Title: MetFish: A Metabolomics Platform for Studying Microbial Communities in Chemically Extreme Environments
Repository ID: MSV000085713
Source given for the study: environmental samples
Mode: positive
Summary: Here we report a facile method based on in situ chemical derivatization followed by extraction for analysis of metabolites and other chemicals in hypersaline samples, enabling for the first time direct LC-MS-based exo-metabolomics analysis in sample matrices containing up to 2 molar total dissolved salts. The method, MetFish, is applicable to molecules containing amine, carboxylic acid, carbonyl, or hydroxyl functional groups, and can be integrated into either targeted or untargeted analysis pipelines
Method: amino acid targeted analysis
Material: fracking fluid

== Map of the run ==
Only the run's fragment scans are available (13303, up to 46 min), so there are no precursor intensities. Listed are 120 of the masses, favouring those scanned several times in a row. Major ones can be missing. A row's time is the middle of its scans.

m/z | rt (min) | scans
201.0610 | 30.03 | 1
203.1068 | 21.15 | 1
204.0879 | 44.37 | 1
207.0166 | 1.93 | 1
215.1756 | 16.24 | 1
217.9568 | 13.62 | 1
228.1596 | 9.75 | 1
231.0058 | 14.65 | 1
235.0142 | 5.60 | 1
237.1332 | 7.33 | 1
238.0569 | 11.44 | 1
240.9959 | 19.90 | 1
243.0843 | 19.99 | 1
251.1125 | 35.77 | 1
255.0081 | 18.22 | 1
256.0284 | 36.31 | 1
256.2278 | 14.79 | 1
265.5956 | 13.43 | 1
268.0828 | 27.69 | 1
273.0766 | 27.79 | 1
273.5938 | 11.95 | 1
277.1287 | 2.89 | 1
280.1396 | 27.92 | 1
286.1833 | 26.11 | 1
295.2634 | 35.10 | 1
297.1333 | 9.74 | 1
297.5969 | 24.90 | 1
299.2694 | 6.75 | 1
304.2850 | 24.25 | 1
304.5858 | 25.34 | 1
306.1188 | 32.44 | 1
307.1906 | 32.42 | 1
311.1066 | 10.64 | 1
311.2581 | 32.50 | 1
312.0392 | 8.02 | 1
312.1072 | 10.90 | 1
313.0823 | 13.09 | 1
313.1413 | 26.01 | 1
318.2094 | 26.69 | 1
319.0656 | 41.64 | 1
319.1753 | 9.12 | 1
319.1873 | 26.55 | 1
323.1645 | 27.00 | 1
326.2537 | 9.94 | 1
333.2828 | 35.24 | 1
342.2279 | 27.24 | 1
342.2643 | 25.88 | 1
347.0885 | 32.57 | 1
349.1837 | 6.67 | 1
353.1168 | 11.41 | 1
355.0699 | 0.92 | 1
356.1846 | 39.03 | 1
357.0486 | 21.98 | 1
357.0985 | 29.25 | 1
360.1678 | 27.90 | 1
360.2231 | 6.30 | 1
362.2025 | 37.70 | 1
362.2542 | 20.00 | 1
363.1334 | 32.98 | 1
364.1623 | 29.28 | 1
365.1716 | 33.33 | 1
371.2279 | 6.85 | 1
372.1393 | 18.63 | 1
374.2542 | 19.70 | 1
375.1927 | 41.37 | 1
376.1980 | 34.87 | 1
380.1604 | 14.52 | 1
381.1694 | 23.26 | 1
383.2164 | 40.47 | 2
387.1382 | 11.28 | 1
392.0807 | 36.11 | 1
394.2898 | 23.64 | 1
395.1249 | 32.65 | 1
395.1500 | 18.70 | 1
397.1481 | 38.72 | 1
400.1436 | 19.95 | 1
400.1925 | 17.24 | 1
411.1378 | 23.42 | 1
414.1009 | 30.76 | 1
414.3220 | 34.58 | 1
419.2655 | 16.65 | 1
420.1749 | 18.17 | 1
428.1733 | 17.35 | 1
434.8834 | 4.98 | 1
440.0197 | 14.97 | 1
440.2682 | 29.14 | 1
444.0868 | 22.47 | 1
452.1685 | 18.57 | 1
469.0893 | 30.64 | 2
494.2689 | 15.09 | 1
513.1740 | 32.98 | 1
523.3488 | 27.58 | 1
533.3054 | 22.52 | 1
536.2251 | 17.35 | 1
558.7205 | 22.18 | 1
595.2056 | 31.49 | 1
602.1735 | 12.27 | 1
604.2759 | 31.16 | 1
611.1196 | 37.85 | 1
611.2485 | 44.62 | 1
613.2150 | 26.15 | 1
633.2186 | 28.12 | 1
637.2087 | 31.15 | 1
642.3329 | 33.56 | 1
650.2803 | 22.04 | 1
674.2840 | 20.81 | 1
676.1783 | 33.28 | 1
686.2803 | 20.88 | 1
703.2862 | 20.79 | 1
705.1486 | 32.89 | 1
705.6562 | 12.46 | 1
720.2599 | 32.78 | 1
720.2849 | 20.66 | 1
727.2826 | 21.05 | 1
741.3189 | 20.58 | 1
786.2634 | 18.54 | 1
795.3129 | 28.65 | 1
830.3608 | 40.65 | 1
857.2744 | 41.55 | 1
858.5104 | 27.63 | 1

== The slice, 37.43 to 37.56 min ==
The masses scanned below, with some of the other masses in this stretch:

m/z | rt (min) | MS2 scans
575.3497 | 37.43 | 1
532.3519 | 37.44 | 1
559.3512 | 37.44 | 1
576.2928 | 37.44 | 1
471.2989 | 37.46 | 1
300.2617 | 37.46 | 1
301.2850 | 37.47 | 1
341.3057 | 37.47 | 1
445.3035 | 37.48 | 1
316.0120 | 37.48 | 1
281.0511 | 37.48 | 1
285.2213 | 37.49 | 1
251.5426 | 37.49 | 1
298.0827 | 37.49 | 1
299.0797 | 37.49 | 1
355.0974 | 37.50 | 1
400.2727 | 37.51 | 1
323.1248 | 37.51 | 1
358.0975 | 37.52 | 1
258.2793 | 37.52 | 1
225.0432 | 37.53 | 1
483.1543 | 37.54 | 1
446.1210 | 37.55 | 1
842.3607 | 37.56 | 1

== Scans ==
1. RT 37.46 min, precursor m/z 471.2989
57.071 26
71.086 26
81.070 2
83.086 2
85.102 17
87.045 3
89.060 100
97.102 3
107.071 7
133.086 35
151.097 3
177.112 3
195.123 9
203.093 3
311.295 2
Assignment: Tentatively CCCCCCCCCCCCCCOCCOCCOCCOCCOS(=O)(=O)O or a related isomer (C22H46O8S, [M+H]+). Estimated probability 0.51.
Candidates for C22H46O8S [M+H]+, with the chance of each: CCCCCCCCCCCCCCOCCOCCOCCOCCOS(=O)(=O)O (0.30); none of these (0.70)

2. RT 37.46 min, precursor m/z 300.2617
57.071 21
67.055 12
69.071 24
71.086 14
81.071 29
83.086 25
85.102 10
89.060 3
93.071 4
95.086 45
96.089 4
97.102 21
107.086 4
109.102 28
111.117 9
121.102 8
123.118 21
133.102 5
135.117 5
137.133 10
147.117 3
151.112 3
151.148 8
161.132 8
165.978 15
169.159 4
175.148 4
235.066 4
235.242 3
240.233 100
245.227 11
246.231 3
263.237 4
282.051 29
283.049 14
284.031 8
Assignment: Likely formula C18H34O3 ([M+H]+, ion C18H35O3+). Estimated probability 0.77. Class: Fatty Acyls. The selected precursor is its M+1 isotope peak.

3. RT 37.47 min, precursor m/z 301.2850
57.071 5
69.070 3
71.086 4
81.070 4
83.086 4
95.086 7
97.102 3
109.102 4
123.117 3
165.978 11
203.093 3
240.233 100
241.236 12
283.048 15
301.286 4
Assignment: Tentatively lauramidopropyl dimethylamine oxide, CCCCCCCCCCCC(=O)NCCC[N+](C)(C)[O-] or a related isomer (C17H36N2O2, [M+H]+). Estimated probability 0.51. Class: Fatty Acyls.
Candidates for C17H36N2O2 [M+H]+, with the chance of each: lauramidopropyl dimethylamine oxide, CCCCCCCCCCCC(=O)NCCC[N+](C)(C)[O-] (0.42); none of these (0.58)

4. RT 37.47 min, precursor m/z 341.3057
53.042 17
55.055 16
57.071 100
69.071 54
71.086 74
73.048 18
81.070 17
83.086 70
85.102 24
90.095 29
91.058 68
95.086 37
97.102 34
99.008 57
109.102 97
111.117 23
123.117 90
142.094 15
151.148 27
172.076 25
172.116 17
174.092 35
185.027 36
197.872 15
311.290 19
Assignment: Likely formula C21H40O3 ([M+H]+, ion C21H41O3+). Estimated probability 0.76.

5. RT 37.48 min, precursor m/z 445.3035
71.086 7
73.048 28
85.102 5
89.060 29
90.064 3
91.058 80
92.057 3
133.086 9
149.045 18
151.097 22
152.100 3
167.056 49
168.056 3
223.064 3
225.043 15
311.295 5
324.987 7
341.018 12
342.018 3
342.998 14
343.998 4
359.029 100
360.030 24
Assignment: By mass alone: 149.045 C5H9O5+, 133.086 C6H13O3+, 89.060 C4H9O2+, 85.102 C6H13+, 71.086 C5H11+. Possible markers: 89.060 (polyethylene glycol unit).

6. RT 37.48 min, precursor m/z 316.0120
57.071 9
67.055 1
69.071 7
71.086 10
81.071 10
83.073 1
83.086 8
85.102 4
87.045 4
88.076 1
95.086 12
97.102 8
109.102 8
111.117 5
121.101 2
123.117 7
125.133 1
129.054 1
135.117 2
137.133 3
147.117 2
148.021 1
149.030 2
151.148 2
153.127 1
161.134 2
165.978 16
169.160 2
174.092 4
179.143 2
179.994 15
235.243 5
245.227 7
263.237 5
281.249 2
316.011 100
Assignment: By mass alone: 95.086 C7H11+, 83.086 C6H11+, 81.071 C6H9+, 71.086 C5H11+, 57.071 C4H9+.

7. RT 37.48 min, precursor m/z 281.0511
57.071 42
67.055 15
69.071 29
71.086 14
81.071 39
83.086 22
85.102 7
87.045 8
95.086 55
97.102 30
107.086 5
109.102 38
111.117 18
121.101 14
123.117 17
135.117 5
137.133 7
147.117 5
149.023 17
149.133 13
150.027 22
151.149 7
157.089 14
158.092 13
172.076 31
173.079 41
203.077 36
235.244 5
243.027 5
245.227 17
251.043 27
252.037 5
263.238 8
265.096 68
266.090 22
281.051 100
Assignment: By mass alone: 87.045 C4H7O2+, 71.086 C5H11+, 69.071 C5H9+, 67.055 C5H7+, 57.071 C4H9+.

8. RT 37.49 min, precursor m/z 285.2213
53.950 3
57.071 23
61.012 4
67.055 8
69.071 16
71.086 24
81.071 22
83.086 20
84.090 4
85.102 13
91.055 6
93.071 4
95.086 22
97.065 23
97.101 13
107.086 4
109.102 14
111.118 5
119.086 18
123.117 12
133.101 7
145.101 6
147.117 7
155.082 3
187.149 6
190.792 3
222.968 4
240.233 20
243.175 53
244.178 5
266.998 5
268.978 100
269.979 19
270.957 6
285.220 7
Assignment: Best ion formula, uncertain: C20H29O+. Estimated probability 0.69.

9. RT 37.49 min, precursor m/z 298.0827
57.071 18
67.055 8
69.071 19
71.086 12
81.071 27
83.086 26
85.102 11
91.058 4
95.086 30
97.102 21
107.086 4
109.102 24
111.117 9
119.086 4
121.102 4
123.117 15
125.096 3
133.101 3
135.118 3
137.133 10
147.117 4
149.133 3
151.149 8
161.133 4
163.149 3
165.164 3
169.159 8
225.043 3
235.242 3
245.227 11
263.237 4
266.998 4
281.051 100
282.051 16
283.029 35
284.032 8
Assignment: By mass alone: 109.102 C8H13+, 97.102 C7H13+, 95.086 C7H11+, 83.086 C6H11+, 81.071 C6H9+.

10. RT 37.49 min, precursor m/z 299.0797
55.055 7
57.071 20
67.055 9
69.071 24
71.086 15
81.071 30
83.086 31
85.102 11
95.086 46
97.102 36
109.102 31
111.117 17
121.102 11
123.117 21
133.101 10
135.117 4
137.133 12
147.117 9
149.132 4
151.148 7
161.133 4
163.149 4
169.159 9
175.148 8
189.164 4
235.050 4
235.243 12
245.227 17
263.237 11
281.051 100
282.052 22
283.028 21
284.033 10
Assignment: By mass alone: 109.102 C8H13+, 97.102 C7H13+, 95.086 C7H11+, 83.086 C6H11+, 81.071 C6H9+.

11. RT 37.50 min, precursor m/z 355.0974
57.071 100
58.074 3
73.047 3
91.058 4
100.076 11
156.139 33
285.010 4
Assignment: Formula candidates: C17H21Cl2N2O2+ 0.22. By mass alone: 100.076 C5H10NO+, 57.071 C4H9+.

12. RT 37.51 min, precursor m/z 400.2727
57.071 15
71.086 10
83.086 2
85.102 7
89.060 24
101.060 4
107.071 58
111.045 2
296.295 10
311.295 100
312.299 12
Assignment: By mass alone: 107.071 C4H11O3+, 89.060 C4H9O2+, 85.102 C6H13+, 71.086 C5H11+, 57.071 C4H9+. Possible markers: 89.060 (polyethylene glycol unit).

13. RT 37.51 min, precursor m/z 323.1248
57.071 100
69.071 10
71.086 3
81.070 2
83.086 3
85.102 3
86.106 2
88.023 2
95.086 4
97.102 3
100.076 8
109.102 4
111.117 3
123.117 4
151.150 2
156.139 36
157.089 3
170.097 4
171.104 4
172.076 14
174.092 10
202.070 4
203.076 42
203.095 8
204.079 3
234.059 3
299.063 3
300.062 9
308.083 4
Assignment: By mass alone: 100.076 C5H10NO+, 69.071 C5H9+, 57.071 C4H9+.

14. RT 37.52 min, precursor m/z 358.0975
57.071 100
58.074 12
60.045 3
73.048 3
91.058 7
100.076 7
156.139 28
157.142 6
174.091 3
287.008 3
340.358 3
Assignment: Formula candidates: C15H20NO7S+ 0.13. By mass alone: 100.076 C5H10NO+, 57.071 C4H9+.

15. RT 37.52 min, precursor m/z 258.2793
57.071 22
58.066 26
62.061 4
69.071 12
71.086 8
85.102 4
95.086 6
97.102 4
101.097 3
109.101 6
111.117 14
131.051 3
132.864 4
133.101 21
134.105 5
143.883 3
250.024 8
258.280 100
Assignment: Fragment formulas: 111.117 C8H15+, 69.071 C5H9+, 58.066 C3H8N+, 57.071 C4H9+. Best ion formula, uncertain: C16H36NO+. Estimated probability 0.83.

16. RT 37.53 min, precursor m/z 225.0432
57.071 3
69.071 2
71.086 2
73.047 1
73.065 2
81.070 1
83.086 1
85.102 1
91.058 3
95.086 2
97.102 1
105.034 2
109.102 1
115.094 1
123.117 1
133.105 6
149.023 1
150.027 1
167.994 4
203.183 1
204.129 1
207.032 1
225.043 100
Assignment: By mass alone: 81.070 C6H9+, 73.065 C4H9O+, 71.086 C5H11+, 69.071 C5H9+, 57.071 C4H9+.

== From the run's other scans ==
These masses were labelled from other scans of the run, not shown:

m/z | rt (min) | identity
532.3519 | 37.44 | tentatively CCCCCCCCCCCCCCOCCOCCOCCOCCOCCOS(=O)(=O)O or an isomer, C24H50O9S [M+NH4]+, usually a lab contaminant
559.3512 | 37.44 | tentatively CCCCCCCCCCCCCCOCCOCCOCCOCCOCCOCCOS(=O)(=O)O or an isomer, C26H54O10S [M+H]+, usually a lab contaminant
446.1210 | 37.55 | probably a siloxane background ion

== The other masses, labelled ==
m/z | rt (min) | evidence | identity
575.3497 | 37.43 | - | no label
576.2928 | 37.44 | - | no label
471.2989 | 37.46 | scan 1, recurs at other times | tentatively CCCCCCCCCCCCCCOCCOCCOCCOCCOS(=O)(=O)O or an isomer, C22H46O8S [M+H]+, usually a lab contaminant (perhaps background, or a peak's tail)
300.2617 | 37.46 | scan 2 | perhaps an isotope peak of C18H35O3+
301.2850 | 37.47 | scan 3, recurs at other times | tentatively lauramidopropyl dimethylamine oxide or an isomer, C17H36N2O2 [M+H]+, usually a lab contaminant (perhaps background, or a peak's tail)
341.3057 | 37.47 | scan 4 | probably C21H40O3 [M+H]+
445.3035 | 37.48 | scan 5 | no label
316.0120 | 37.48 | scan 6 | no label
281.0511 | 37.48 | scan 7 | no label
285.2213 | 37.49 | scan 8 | tentatively C20H29O+
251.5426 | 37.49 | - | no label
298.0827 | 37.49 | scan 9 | no label
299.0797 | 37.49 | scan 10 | no label
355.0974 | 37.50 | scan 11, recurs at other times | no label (perhaps background, or a peak's tail)
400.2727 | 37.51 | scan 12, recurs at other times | no label (perhaps background, or a peak's tail)
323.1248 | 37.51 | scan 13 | no label
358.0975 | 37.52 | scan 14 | no label
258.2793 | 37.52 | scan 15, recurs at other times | tentatively C16H36NO+ (perhaps background, or a peak's tail)
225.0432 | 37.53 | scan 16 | no label
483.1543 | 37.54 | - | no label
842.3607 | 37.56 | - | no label